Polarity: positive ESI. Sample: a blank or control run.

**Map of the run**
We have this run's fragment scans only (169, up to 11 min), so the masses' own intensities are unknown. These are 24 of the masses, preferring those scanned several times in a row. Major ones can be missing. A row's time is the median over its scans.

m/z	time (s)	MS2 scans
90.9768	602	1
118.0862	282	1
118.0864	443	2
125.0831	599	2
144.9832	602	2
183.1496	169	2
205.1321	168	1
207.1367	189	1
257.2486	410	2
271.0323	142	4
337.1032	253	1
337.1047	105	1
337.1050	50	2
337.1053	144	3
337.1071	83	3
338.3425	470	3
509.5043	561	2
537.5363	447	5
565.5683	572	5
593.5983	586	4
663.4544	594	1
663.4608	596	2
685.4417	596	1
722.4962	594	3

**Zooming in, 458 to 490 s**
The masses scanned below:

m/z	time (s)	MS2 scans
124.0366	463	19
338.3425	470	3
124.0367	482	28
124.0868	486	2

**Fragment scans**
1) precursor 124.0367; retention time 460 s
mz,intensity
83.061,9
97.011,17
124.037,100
Ion formula probably C4H7NNaO2+. This scan alone may not settle the call.

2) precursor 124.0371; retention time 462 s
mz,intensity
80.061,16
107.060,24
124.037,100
Ion formula probably C4H7NNaO2+. This scan alone may not settle the call.

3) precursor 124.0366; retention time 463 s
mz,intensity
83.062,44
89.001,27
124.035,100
Ion formula probably C4H7NNaO2+. This scan alone may not settle the call.

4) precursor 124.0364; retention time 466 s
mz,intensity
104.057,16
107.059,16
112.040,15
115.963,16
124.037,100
Ion formula probably C4H7NNaO2+. This scan alone may not settle the call.

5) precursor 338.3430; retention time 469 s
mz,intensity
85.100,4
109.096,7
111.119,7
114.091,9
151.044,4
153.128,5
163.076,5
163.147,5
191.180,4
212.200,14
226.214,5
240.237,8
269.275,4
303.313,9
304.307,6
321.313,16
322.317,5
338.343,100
Likely the lipid FA 22:1 amide (C22H43NO, [M+H]+).

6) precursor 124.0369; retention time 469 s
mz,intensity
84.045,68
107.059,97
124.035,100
Ion formula probably C4H7NNaO2+.

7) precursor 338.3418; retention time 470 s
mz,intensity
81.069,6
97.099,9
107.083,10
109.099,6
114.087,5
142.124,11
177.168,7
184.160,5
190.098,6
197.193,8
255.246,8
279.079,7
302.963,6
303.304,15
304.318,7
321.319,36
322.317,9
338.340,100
Composition C22H44NO+; not identified further.

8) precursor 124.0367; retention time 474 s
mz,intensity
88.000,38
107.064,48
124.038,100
Ion formula probably C4H7NNaO2+. This scan alone may not settle the call.

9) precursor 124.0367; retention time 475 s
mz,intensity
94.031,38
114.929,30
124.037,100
Ion formula probably C4H7NNaO2+. This scan alone may not settle the call.

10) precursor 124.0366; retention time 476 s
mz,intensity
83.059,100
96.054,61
Ion formula probably C4H7NNaO2+. This scan alone may not settle the call.

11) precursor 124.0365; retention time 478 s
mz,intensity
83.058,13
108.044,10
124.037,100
Ion formula probably C4H7NNaO2+. This scan alone may not settle the call.

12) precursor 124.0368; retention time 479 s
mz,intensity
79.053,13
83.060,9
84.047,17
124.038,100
Ion formula probably C4H7NNaO2+. This scan alone may not settle the call.

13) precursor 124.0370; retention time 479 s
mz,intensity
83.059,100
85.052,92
Ion formula probably C4H7NNaO2+. This scan alone may not settle the call.

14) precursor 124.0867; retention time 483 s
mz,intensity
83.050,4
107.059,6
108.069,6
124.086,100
Composition C6H10N3+; not identified further. This scan alone may not settle the call.

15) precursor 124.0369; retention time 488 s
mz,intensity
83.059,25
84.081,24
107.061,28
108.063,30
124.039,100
Ion formula probably C4H7NNaO2+. This scan alone may not settle the call.

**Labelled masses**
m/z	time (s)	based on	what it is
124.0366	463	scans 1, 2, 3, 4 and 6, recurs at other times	tentatively C4H7NNaO2+ (perhaps background, or a peak's tail)
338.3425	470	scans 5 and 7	likely FA 22:1 amide, C22H43NO [M+H]+, usually a lab contaminant
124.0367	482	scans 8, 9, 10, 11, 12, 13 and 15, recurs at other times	tentatively C4H7NNaO2+ (perhaps background, or a peak's tail)
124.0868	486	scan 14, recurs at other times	probably C6H10N3+ (perhaps background, or a peak's tail)